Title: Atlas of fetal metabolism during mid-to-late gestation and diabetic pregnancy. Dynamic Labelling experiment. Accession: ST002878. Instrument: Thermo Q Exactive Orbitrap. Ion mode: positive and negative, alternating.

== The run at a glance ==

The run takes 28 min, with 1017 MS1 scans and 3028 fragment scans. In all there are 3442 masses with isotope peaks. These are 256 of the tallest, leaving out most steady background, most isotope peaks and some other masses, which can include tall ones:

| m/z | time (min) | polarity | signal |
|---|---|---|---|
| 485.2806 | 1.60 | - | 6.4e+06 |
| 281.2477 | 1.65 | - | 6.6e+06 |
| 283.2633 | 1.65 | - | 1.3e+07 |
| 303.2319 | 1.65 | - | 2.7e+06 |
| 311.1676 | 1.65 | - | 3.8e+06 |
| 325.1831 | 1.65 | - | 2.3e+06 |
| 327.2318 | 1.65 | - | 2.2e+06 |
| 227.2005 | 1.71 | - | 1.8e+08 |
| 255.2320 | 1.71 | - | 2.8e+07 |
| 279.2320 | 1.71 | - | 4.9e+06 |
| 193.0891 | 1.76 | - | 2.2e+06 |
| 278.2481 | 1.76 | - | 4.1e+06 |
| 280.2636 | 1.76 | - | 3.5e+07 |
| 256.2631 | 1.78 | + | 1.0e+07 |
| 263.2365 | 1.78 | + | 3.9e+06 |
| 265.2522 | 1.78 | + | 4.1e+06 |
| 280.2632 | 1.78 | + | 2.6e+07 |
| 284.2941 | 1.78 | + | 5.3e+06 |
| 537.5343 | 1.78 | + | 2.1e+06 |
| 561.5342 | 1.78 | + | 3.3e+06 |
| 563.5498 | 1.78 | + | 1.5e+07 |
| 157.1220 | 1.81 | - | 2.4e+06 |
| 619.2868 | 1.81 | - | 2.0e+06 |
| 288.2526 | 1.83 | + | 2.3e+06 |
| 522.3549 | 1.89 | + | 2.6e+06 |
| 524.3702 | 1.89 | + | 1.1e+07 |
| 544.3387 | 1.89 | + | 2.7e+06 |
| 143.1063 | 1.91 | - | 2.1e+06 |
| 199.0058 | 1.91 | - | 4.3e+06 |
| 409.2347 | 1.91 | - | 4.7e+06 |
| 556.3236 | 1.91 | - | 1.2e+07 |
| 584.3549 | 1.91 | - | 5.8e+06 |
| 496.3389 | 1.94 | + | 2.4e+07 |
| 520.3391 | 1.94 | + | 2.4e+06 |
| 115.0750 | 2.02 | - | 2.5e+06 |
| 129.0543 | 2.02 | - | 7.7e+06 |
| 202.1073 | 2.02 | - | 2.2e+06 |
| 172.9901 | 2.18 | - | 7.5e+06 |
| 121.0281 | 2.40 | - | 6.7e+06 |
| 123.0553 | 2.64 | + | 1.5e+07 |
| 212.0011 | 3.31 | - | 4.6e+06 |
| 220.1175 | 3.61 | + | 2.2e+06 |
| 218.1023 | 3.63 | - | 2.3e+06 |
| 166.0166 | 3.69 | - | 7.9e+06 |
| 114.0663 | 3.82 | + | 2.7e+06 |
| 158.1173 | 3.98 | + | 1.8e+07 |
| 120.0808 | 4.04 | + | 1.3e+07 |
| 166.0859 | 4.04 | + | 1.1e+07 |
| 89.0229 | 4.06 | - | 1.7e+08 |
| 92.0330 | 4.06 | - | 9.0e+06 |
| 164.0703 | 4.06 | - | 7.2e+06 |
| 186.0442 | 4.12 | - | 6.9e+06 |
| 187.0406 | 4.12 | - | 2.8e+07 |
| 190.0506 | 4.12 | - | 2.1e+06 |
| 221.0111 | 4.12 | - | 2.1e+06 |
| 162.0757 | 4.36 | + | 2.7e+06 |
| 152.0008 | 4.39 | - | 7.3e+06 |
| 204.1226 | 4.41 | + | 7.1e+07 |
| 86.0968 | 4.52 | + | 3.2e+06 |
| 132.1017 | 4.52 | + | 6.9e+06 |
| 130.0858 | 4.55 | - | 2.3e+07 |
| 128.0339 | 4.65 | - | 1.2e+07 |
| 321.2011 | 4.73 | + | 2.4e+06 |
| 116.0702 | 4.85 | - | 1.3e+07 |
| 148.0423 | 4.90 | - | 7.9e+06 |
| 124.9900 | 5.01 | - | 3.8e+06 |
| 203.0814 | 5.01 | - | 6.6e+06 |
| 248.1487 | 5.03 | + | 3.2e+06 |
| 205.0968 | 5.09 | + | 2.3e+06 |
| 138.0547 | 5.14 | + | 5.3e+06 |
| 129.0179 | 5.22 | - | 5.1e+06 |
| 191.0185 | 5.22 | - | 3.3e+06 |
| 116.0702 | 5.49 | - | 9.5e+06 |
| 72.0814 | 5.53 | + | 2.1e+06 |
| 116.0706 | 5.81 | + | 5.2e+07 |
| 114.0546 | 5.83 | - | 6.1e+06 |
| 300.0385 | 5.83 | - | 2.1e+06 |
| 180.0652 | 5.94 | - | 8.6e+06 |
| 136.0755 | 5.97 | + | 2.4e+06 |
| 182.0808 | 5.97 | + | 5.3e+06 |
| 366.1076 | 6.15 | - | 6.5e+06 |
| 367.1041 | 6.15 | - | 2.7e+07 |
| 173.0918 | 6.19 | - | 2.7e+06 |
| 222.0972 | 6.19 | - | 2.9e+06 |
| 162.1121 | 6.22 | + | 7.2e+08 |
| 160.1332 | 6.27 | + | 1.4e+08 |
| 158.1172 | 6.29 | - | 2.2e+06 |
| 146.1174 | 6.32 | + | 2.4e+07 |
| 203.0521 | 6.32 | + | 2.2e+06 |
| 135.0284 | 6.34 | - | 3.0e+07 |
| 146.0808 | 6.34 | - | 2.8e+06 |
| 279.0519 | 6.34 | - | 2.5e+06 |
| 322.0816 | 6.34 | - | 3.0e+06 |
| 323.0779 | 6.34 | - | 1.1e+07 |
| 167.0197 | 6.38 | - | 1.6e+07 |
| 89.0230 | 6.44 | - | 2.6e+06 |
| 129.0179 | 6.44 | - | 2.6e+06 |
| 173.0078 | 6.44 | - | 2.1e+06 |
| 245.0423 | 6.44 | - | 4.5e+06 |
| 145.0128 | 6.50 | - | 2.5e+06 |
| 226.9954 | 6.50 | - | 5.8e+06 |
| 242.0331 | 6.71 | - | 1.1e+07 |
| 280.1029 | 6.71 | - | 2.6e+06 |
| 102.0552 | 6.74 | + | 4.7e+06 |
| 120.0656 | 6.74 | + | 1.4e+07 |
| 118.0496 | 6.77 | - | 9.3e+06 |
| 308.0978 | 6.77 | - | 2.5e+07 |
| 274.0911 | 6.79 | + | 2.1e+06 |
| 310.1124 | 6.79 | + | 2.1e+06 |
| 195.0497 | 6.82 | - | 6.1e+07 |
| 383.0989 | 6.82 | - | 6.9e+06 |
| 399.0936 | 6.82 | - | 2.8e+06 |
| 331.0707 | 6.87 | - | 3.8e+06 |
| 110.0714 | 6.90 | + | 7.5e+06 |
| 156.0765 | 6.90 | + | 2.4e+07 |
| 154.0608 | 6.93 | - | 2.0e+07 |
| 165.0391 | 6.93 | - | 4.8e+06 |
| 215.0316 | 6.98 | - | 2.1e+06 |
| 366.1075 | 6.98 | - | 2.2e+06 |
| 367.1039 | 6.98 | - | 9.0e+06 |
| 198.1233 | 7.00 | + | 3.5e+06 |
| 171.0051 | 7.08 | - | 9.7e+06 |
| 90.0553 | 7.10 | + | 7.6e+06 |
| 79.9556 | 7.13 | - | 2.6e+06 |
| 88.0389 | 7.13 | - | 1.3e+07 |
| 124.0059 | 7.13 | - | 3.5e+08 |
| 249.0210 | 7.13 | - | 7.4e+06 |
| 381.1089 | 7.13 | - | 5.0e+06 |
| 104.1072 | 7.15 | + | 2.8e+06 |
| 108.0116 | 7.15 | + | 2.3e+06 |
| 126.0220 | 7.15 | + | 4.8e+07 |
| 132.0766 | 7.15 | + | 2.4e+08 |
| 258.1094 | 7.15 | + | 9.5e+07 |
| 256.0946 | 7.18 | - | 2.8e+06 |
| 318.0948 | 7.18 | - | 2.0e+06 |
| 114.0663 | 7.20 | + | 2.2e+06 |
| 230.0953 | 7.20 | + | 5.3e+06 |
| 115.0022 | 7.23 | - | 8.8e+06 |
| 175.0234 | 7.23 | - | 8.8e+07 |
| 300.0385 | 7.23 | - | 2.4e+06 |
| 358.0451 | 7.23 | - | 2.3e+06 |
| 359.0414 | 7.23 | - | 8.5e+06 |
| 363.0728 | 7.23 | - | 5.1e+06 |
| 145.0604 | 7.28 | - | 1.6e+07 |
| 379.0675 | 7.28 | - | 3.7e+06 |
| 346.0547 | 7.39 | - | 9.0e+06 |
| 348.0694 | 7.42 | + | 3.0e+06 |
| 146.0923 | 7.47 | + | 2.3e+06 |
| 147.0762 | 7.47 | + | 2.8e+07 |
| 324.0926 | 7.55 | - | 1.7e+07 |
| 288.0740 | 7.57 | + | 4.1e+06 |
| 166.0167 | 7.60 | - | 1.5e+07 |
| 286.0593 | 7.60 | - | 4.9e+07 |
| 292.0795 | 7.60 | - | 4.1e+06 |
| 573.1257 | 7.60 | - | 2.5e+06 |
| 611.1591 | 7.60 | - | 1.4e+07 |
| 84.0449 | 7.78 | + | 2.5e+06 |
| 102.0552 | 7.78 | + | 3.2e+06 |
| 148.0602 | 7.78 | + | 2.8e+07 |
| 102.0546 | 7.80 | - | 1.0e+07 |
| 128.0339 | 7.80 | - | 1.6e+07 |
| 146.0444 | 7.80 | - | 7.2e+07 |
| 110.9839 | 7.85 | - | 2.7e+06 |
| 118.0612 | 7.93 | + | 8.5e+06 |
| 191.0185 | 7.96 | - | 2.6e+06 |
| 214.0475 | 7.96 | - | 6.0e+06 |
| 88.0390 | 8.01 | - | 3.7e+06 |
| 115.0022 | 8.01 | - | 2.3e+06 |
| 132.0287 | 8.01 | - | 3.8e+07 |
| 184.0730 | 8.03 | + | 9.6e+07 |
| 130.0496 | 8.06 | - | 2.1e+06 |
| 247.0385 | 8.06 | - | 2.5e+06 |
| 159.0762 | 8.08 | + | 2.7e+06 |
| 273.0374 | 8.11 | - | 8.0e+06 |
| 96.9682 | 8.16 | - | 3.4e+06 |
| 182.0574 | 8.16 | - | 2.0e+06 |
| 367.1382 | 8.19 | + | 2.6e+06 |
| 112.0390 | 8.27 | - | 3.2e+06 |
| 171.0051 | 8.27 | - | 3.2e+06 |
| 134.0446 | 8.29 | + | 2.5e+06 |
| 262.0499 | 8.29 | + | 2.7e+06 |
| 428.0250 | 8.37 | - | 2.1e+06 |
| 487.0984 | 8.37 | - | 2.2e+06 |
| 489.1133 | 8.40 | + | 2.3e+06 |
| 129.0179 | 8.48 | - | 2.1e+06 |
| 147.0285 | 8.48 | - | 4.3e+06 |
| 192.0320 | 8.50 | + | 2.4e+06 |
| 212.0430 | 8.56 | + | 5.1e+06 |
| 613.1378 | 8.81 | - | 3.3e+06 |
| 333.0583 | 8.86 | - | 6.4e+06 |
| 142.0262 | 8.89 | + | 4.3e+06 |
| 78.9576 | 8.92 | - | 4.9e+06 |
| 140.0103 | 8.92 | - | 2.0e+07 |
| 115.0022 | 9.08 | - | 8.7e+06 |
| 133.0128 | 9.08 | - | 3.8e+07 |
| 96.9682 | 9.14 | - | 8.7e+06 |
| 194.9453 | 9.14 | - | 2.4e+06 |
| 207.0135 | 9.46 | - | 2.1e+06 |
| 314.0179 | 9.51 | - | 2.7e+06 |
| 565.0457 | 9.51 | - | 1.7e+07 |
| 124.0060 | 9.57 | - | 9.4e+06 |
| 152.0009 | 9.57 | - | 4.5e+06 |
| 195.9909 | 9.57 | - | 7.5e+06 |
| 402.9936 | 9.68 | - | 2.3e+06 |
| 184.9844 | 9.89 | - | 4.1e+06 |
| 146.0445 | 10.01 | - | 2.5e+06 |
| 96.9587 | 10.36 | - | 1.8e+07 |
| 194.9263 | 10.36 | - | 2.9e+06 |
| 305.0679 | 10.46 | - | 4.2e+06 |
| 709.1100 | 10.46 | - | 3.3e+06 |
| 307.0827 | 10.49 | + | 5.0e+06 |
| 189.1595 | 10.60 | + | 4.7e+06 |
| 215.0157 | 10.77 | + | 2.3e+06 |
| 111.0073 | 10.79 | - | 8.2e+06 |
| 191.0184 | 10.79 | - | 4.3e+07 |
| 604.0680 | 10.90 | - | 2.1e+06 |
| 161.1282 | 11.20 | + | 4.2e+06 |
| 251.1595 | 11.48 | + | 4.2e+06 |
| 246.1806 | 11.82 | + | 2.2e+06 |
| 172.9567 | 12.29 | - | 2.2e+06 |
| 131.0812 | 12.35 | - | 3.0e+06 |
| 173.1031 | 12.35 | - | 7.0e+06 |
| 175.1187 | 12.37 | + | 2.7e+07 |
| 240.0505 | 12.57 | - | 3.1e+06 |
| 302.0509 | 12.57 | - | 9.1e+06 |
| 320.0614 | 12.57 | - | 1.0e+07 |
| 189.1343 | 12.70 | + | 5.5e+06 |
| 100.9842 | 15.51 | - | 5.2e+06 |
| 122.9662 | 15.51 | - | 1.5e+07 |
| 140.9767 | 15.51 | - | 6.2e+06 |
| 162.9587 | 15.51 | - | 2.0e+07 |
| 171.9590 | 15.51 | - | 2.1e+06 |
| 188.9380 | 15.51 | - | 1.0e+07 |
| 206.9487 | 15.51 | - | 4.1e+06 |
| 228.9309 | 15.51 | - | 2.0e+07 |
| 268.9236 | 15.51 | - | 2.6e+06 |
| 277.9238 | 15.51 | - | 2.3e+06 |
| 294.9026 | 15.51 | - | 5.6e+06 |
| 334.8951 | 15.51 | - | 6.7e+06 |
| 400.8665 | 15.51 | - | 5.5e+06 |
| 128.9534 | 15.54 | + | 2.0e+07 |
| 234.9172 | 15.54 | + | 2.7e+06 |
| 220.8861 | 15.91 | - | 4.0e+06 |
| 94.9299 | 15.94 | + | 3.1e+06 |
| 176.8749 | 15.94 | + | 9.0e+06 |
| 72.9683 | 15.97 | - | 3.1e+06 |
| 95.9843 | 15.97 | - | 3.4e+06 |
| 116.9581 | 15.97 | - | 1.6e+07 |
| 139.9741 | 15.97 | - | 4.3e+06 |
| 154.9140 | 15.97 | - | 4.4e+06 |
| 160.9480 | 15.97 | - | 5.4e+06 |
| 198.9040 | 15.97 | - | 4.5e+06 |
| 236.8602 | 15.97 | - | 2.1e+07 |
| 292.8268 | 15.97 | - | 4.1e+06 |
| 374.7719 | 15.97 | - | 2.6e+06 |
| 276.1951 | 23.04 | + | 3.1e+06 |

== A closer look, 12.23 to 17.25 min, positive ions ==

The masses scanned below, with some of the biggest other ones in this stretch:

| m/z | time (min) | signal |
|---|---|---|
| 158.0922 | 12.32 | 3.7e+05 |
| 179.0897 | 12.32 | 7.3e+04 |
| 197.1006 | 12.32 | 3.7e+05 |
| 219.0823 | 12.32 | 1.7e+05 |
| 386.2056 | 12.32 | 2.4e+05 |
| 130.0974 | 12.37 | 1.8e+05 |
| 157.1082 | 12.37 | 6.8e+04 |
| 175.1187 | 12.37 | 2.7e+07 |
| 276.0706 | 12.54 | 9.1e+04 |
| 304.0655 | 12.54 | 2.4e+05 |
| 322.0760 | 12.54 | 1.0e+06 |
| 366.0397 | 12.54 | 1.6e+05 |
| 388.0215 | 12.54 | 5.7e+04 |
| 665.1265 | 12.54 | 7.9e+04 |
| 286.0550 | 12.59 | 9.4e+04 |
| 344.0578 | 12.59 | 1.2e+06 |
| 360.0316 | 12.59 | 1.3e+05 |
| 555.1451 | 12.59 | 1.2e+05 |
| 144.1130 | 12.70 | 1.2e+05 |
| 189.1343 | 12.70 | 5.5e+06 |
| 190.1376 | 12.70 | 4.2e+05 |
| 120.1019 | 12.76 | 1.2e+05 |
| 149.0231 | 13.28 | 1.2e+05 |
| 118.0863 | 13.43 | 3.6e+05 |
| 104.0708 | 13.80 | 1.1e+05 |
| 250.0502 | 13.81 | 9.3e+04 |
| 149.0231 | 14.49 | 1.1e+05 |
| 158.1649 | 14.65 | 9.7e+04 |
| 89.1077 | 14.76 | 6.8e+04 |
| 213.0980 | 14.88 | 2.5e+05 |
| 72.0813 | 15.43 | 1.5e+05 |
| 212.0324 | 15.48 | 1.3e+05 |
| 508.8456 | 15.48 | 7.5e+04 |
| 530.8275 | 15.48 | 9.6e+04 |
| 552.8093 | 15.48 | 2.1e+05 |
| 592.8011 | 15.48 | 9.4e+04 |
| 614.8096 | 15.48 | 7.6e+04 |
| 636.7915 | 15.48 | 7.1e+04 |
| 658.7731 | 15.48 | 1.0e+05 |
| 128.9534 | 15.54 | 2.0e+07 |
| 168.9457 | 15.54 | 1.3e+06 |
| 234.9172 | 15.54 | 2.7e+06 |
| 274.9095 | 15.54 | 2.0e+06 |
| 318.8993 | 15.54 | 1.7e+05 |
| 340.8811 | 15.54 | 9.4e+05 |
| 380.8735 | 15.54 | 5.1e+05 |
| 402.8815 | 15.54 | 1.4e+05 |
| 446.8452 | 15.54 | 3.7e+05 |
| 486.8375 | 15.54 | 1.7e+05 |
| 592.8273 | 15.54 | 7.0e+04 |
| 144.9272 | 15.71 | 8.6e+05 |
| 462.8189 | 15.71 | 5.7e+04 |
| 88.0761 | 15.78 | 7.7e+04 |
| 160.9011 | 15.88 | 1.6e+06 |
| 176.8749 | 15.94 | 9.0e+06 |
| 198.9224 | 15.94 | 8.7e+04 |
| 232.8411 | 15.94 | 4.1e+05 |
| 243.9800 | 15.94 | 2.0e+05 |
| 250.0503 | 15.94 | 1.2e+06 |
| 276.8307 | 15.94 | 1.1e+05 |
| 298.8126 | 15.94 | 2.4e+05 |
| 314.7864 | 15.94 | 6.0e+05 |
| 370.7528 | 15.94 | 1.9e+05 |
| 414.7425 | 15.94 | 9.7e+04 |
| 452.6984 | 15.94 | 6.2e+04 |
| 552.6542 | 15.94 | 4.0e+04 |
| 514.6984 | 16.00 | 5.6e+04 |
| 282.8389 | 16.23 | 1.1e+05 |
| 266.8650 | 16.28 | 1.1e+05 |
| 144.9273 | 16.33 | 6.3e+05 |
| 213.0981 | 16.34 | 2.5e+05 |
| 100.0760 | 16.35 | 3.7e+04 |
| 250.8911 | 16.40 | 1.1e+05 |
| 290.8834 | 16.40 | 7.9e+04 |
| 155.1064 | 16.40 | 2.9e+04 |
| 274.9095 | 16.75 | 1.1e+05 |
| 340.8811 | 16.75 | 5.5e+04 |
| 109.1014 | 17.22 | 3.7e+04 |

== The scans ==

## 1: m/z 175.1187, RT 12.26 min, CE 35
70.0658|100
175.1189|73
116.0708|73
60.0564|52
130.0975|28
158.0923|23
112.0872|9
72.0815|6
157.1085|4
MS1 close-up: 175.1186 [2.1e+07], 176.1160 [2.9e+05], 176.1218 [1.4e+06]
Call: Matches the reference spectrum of Arginine. Formula C6H14N4O2, ion [M+H]+, structure N=C(N)NCCCC(N)C(=O)O. Compound class: Organic acids and derivatives > Carboxylic acids and derivatives.
Annotated peaks: 175.1189 C6H15N4O2+ precursor; 158.0923 C6H12N3O2+; 157.1085 C6H13N4O+; 130.0975 C5H12N3O+; 116.0708 C5H10NO2+ (piece *CCCC(N)C(=O)O); 112.0872 C5H10N3+; 72.0815 C4H10N+; 70.0658 C4H8N+

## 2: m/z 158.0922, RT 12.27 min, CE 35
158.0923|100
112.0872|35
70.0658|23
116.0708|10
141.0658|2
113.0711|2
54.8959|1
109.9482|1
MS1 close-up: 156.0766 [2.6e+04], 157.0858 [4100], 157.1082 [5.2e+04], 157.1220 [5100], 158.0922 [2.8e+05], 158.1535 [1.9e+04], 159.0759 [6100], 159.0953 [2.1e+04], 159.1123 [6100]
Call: Appears at about the same time as scan 1, and together they fit one molecule, C6H14N4O2, as [M+H]+ there and [M+H-NH3]+ here. That would make the ion C6H12N3O2+.
Annotated peaks: 158.0923 C6H12N3O2+ precursor; 141.0658 C6H9N2O2+; 116.0708 C5H10NO2+; 113.0711 C5H9N2O+; 112.0872 C5H10N3+; 70.0658 C4H8N+

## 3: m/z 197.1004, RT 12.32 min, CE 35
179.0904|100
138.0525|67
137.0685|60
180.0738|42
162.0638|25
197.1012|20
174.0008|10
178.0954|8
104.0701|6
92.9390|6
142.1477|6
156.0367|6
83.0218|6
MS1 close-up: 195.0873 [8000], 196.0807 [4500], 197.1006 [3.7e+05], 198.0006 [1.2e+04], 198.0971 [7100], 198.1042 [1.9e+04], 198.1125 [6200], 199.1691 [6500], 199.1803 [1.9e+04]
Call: Elutes with scan 1, and together they fit one molecule, C6H14N4O2, as [M+H]+ there and [M+Na]+ here. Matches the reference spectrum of Arginine. Formula C6H14N4O2, ion [M+Na]+, structure N=C(N)NCCCC(N)C(=O)O. Compound class: Carboxylic acids and derivatives.
Annotated peaks: 197.1012 C6H14N4NaO2+ precursor; 180.0738 C6H11N3NaO2+; 179.0904 C6H12N4NaO+; 138.0525 C5H9NNaO2+; 137.0685 C5H10N2NaO+

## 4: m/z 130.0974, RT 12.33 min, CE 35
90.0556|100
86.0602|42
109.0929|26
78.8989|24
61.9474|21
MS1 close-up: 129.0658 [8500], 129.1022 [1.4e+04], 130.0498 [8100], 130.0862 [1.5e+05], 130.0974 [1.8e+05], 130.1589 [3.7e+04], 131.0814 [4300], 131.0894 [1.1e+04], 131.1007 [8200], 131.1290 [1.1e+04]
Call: Elutes with scan 1, which has this ion among its fragments, so it may be a piece broken off in the ion source. Without that clue: Ion formula C5H12N3O+; adduct and structure open. A better scan would help confirm this. Much of the strong signal is not assigned to this ion. The spectrum may be mixed.

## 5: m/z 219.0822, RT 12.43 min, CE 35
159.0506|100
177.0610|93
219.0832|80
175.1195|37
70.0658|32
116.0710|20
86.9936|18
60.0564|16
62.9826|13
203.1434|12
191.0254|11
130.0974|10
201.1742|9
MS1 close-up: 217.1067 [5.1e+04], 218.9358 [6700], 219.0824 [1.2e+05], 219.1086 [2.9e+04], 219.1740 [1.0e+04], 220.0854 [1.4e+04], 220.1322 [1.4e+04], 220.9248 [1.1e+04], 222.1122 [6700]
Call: Appears at about the same time as scan 1, and together they fit one molecule, C6H14N4O2, as [M+H]+ there and [M+2Na-H]+ here. Without that clue: Low-mass fragments fit 70.0658 C4H8N+. Possible markers: 70.0658 (proline immonium).

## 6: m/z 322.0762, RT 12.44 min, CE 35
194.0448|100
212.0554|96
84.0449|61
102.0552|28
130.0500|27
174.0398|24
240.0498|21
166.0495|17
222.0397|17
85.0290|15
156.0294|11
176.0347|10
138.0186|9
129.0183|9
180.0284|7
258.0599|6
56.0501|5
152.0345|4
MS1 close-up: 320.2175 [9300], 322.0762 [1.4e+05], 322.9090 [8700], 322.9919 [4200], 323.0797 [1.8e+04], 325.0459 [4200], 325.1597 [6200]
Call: Likely formula C11H15NO10 ([M+H]+, ion C11H16NO10+). (p = 1.00). Likely class: Carboxylic acids and derivatives.
Annotated peaks: 258.0599 C10H12NO7+; 240.0498 C10H10NO6+; 222.0397 C10H8NO5+; 212.0554 C9H10NO5+; 194.0448 C9H8NO4+; 180.0284 C8H6NO4+; 176.0347 C9H6NO3+; 174.0398 C6H8NO5+; 166.0495 C8H8NO3+; 156.0294 C6H6NO4+; 152.0345 C7H6NO3+; 138.0186 C6H4NO3+; 130.0500 C5H8NO3+; 129.0183 C5H5O4+; 102.0552 C4H8NO2+; 85.0290 C4H5O2+; 84.0449 C4H6NO+; 56.0501 C3H6N+

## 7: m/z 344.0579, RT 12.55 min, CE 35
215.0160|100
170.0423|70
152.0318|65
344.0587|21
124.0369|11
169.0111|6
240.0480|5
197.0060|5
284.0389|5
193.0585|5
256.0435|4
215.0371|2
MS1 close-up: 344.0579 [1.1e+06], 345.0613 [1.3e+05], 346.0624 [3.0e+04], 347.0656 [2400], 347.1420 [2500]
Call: Elutes with scan 6, and the two masses fit one molecule, C11H15NO10, as [M+H]+ there and [M+Na]+ here. The ion is then C11H15NNaO10+.
Annotated peaks: 344.0587 C11H15NNaO10+ precursor; 256.0435 C8H11NNaO7+; 240.0480 C8H11NNaO6+; 215.0160 C6H8NaO7+; 197.0060 C6H6NaO6+; 170.0423 C5H9NNaO4+; 169.0111 C5H6NaO5+; 152.0318 C5H7NNaO3+; 124.0369 C4H7NNaO2+
Possible structures for C11H15NO10 [M+Na]+ (probability): O=C(O)CCC(NC(=O)CC(O)(CC(=O)O)C(=O)O)C(=O)O 16%; O=C(O)CCC(NC(=O)C(O)(CC(=O)O)CC(=O)O)C(=O)O 5%; NC(CCC(=O)OC(CC(=O)O)(CC(=O)O)C(=O)O)C(=O)O 5%; NC(CCC(=O)O)C(=O)OC(CC(=O)O)(CC(=O)O)C(=O)O 4%; other 70%

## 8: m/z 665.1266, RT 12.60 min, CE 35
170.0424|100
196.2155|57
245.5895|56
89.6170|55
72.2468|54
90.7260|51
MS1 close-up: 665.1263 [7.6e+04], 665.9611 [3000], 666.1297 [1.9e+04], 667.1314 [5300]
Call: Ion formula C22H30N2NaO20+; adduct and structure open. This ion alone may not settle the call. Much of the strong signal is not assigned to this ion.

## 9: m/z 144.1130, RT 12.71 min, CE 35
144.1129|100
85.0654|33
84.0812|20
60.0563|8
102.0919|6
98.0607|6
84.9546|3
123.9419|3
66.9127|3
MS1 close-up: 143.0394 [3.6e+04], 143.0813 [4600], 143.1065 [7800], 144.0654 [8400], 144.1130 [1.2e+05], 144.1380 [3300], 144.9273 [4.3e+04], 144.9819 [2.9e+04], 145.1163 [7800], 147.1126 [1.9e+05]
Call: Likely formula C6H13N3O ([M+H]+, ion C6H14N3O+). (p = 0.96).
Annotated peaks: 144.1129 C6H14N3O+ precursor; 102.0919 C5H12NO+; 98.0607 C5H8NO+; 85.0654 C5H9O+; 84.0812 C5H10N+
Possible structures for C6H13N3O [M+H]+ (probability): 2-(4-oxopentyl)guanidine, CC(=O)CCCN=C(N)N 28%; other 72%

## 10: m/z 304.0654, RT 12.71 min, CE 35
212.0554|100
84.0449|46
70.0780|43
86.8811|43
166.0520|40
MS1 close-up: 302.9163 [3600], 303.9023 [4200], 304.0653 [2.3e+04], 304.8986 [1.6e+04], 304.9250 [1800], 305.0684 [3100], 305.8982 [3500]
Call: Likely formula C11H15NO10 ([M+H-H2O]+, ion C11H14NO9+). (p = 0.88). Likely class: Carboxylic acids and derivatives. This ion alone may not settle the call.
Annotated peaks: 212.0554 C9H10NO5+; 84.0449 C4H6NO+

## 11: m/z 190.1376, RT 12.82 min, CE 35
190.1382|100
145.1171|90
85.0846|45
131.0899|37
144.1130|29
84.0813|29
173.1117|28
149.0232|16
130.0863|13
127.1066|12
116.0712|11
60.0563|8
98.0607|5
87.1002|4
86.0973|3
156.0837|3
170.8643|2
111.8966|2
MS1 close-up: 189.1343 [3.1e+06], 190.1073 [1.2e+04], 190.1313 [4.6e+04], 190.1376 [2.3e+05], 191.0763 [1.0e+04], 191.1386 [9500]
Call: Ion formula C7H17N4O2+; adduct and structure open. The selected precursor is its M+1 isotope peak.

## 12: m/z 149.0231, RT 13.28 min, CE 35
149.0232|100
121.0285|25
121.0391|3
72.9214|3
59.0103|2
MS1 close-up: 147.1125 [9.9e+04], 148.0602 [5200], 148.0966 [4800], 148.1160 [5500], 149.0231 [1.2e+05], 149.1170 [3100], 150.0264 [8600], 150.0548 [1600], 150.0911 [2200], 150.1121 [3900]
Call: Ion formula C8H5O3+; adduct and structure open. (p = 0.97).
Annotated peaks: 149.0232 C8H5O3+ precursor; 121.0285 C7H5O2+

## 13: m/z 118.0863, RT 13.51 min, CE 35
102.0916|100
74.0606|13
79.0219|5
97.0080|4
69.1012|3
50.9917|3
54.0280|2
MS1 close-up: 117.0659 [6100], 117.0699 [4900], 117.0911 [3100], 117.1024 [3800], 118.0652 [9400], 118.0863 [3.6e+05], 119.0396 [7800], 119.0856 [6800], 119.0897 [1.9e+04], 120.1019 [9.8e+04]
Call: Ion formula C5H12NO2+; adduct and structure open.

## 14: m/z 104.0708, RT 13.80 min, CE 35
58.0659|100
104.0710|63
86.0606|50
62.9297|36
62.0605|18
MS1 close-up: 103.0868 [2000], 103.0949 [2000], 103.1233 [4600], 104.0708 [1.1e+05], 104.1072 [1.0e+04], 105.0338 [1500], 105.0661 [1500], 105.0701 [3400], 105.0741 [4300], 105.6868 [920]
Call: Ion formula C4H10NO2+; adduct and structure open. (p = 0.97).
Annotated peaks: 104.0710 C4H10NO2+ precursor; 86.0606 C4H8NO+; 62.0605 C2H8NO+; 58.0659 C3H8N+

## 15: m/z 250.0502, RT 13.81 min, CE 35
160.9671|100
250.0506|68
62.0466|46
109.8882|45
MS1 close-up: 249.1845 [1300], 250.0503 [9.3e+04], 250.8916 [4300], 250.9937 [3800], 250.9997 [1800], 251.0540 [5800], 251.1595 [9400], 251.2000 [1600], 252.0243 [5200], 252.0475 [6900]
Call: Ion formula C7H17KNO4S+; adduct and structure open. This ion alone may not settle the call. (p = 0.97).
Annotated peaks: 250.0506 C7H17KNO4S+ precursor; 160.9671 C3H6KO3S+

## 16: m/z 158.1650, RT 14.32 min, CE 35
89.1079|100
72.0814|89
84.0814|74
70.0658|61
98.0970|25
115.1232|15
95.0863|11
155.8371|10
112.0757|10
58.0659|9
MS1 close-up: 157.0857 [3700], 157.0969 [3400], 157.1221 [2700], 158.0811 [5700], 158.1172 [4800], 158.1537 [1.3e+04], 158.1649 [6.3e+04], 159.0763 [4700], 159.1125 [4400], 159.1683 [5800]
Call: Likely formula C8H19N3 ([M+H]+, ion C8H20N3+). (p = 0.96). Likely class: Organonitrogen compounds.
Annotated peaks: 115.1232 C6H15N2+; 98.0970 C6H12N+; 89.1079 C4H13N2+; 84.0814 C5H10N+; 72.0814 C4H10N+; 70.0658 C4H8N+; 58.0659 C3H8N+
Possible structures for C8H19N3 [M+H]+ (probability): NCC=CCNCCCCN (in silico) 15%; CNCCCNCC=CCN (in silico) 3%; other 82%

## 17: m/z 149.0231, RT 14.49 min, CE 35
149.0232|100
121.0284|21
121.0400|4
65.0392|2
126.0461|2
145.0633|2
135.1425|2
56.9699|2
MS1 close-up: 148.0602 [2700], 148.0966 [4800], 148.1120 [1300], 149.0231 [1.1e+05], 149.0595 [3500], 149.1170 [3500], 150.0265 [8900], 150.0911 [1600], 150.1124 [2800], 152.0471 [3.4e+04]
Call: Ion formula C8H5O3+; adduct and structure open. (p = 1.00).
Annotated peaks: 149.0232 C8H5O3+ precursor; 121.0284 C7H5O2+; 65.0392 C5H5+

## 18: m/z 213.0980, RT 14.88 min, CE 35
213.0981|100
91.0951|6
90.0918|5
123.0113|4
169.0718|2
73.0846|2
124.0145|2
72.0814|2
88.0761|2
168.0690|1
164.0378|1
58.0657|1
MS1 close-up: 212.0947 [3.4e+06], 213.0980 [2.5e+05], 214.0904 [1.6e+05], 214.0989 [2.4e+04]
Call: Ion formula C7H18NO4S+; adduct and structure open. (p = 0.98) Likely class: Organic sulfonic acids and derivatives. The selected precursor is its M+1 isotope peak.

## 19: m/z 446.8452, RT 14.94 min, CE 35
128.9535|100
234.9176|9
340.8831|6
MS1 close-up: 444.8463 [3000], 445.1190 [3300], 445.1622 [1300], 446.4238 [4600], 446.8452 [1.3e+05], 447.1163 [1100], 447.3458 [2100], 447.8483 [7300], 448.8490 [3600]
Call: Likely inorganic or metal-containing ion. (p = 0.80)

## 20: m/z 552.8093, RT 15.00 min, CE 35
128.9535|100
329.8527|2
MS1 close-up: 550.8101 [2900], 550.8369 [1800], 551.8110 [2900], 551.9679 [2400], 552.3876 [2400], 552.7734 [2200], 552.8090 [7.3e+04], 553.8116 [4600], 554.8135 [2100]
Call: Likely inorganic or metal-containing ion. (p = 0.65)

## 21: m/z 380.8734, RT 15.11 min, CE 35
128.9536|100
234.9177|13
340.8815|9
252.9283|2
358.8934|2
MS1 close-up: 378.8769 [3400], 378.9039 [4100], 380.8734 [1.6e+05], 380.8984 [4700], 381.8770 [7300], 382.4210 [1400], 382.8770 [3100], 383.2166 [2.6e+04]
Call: Likely inorganic or metal-containing ion. (p = 0.80)

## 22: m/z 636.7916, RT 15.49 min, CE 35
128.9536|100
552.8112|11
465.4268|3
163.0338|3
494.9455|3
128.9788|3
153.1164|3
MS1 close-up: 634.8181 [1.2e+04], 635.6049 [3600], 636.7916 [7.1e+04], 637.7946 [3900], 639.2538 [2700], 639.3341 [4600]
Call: Likely inorganic or metal-containing ion. (p = 0.65)

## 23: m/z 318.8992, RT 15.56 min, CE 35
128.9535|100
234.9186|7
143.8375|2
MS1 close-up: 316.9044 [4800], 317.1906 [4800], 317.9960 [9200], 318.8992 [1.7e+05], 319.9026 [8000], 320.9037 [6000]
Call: Likely inorganic or metal-containing ion. (p = 0.65)

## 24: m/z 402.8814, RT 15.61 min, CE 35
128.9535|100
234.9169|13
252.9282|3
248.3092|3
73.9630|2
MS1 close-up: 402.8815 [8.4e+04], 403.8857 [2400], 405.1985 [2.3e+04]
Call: Likely inorganic or metal-containing ion. (p = 0.80)

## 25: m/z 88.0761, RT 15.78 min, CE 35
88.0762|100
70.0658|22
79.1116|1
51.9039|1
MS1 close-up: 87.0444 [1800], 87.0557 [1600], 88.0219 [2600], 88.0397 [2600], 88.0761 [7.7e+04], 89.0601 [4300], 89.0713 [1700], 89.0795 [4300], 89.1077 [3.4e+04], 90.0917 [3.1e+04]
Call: Likely formula C4H9NO ([M+H]+, ion C4H10NO+). A better scan would help confirm this. (p = 0.90).
Annotated peaks: 88.0762 C4H10NO+ precursor; 70.0658 C4H8N+
Possible structures (probability): 2-(1-Aziridinyl)ethanol, OCCN1CC1 as [M+H]+ 16%; Morpholine, C1COCCN1 as [M+H]+ 6%; Diethanolamine, OCCNCCO as [M+H-H2O]+ 5%; pyrrolidin-3-ol, OC1CCNC1 as [M+H]+ 3%; other 70%

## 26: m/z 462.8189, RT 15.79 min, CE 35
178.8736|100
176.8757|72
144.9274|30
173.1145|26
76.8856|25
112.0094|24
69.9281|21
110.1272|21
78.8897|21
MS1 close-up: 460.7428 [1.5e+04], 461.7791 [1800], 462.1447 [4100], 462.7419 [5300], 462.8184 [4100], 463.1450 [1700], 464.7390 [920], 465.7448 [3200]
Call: Likely inorganic or metal-containing ion. (p = 0.65) The spectrum may be mixed.

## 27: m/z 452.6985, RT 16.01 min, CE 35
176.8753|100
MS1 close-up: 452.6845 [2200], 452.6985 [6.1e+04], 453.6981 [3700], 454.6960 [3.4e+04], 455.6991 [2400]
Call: Likely inorganic or metal-containing ion. (p = 0.65)

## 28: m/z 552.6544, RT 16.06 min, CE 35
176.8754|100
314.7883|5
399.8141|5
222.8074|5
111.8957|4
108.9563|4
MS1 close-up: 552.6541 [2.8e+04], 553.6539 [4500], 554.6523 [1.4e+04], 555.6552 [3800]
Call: Likely inorganic or metal-containing ion. (p = 0.65)

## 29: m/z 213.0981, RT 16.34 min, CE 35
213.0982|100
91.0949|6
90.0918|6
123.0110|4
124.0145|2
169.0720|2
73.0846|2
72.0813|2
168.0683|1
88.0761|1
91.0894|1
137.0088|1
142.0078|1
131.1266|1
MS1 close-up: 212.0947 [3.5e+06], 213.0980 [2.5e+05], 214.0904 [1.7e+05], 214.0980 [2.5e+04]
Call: Ion formula C7H18NO4S+; adduct and structure open. The selected precursor is its M+1 isotope peak.

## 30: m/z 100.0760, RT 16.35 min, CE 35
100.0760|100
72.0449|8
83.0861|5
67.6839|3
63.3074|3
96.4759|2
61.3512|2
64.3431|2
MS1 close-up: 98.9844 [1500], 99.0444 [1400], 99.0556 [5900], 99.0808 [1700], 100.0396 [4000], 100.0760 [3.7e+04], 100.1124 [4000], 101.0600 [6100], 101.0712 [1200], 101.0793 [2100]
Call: Best ion formula, uncertain: C5H10NO+. A better scan would help confirm this.

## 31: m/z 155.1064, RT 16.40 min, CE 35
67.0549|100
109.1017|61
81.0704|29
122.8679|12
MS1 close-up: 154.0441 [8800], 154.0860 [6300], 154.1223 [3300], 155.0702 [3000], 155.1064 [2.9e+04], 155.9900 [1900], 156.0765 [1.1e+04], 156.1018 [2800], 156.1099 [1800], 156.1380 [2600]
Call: Likely formula C9H14O2 ([M+H]+, ion C9H15O2+). (p = 0.90).
Annotated peaks: 109.1017 C8H13+; 81.0704 C6H9+; 67.0549 C5H7+

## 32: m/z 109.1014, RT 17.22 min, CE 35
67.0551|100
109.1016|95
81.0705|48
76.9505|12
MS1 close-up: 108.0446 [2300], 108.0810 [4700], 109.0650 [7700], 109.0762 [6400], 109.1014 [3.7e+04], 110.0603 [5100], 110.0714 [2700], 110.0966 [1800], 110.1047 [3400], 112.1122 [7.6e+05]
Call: Best ion formula, uncertain: C8H13+. (p = 0.76).
Annotated peaks: 109.1016 C8H13+ precursor; 81.0705 C6H9+; 67.0551 C5H7+

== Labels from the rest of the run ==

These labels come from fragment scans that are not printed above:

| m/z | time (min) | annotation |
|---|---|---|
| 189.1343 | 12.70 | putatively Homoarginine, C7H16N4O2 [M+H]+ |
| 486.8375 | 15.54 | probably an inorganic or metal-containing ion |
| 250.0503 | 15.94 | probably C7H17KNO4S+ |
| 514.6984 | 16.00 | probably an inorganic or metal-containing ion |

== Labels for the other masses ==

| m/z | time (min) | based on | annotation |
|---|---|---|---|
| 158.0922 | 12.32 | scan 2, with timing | probably [M+H-NH3]+ of the molecule that gives 175.1187 (putatively Arginine) |
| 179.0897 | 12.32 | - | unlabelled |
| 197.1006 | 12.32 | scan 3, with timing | probably [M+Na]+ of the molecule that gives 175.1187 (putatively Arginine) |
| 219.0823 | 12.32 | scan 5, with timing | probably [M+2Na-H]+ of the molecule that gives 175.1187 (putatively Arginine) |
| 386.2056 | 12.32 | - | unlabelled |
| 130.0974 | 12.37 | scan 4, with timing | C5H12N3O+, probably an in-source fragment of the molecule that gives 175.1187 (putatively Arginine) |
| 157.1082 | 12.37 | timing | probably [M+H-H2O]+ of the molecule that gives 175.1187 (putatively Arginine) |
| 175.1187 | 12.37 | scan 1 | putatively Arginine, C6H14N4O2 [M+H]+ |
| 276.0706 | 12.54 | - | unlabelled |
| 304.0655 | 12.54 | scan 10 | probably C11H15NO10 [M+H-H2O]+ |
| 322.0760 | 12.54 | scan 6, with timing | probably [M+H]+ of the molecule that gives 344.0578 (C11H15NO10) |
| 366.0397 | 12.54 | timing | probably [M+2Na-H]+ of the molecule that gives 344.0578 (C11H15NO10) |
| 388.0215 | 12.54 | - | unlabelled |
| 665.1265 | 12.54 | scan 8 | probably C22H30N2NaO20+ (the spectrum may be mixed) |
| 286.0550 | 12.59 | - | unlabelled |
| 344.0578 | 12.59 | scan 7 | probably C11H15NO10 [M+Na]+ |
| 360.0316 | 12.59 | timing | probably [M+K]+ of the molecule that gives 344.0578 (C11H15NO10) |
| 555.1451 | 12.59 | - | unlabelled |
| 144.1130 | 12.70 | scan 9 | probably C6H13N3O [M+H]+ |
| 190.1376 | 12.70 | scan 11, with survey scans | probably an isotope peak of 189.1343 |
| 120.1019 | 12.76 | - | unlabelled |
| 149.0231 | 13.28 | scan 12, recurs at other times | C8H5O3+ (perhaps background, or a peak's tail) |
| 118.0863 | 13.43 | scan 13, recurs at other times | probably C5H12NO2+ (perhaps background, or a peak's tail) |
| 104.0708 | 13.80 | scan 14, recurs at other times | C4H10NO2+ (perhaps background, or a peak's tail) |
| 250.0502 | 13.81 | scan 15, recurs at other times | probably C7H17KNO4S+ (perhaps background, or a peak's tail) |
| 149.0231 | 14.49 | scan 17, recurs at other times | C8H5O3+ (perhaps background, or a peak's tail) |
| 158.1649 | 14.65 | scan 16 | probably C8H19N3 [M+H]+ |
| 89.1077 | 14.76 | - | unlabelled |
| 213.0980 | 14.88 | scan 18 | perhaps an isotope peak of C7H18NO4S+ |
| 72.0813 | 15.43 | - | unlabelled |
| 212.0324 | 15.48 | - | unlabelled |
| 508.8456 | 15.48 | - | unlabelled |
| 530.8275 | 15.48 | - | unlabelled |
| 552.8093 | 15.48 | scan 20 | probably an inorganic or metal-containing ion |
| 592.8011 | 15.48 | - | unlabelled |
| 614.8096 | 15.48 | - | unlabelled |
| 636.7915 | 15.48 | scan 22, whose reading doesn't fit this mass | unlabelled |
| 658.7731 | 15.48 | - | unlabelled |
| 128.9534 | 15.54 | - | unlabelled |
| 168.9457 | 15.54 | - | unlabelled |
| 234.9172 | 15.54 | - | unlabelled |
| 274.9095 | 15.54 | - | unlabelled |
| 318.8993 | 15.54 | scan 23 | probably an inorganic or metal-containing ion |
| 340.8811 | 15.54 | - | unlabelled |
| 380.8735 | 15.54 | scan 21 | probably an inorganic or metal-containing ion |
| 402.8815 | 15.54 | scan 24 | probably an inorganic or metal-containing ion |
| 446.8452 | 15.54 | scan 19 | probably an inorganic or metal-containing ion |
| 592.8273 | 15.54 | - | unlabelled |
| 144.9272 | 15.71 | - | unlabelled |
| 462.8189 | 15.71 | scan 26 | probably an inorganic or metal-containing ion |
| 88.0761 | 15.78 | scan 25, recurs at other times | probably C4H9NO [M+H]+ (perhaps background, or a peak's tail) |
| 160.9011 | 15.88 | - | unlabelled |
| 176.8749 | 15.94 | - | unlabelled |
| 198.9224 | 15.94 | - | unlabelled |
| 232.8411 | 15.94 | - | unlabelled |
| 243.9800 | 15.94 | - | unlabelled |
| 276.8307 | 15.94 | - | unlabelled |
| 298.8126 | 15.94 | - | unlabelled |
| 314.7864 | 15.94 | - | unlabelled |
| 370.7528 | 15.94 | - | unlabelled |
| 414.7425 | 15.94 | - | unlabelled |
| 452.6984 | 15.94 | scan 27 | probably an inorganic or metal-containing ion |
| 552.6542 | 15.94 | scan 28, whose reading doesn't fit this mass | unlabelled |
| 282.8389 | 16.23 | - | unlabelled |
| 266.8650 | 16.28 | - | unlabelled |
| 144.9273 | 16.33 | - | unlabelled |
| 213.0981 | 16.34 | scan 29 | perhaps an isotope peak of C7H18NO4S+ |
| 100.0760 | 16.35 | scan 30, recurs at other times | tentatively C5H10NO+ (perhaps background, or a peak's tail) |
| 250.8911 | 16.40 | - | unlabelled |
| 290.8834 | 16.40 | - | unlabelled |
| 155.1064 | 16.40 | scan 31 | probably C9H14O2 [M+H]+ |
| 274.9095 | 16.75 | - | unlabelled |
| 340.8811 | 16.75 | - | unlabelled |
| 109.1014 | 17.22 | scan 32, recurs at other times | tentatively C8H13+ (perhaps background, or a peak's tail) |

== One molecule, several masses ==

- At 12.37 min, 6 masses probably come from one molecule, putatively Arginine (C6H14N4O2): 175.1187 [M+H]+, 197.1006 [M+Na]+, 157.1082 [M+H-H2O]+, 219.0823 [M+2Na-H]+, 158.0922 [M+H-NH3]+ and 130.0974 fragment.
- At 12.59 min, 4 masses probably come from one molecule, C11H15NO10: 344.0578 [M+Na]+, 322.0760 [M+H]+, 360.0316 [M+K]+ and 366.0397 [M+2Na-H]+.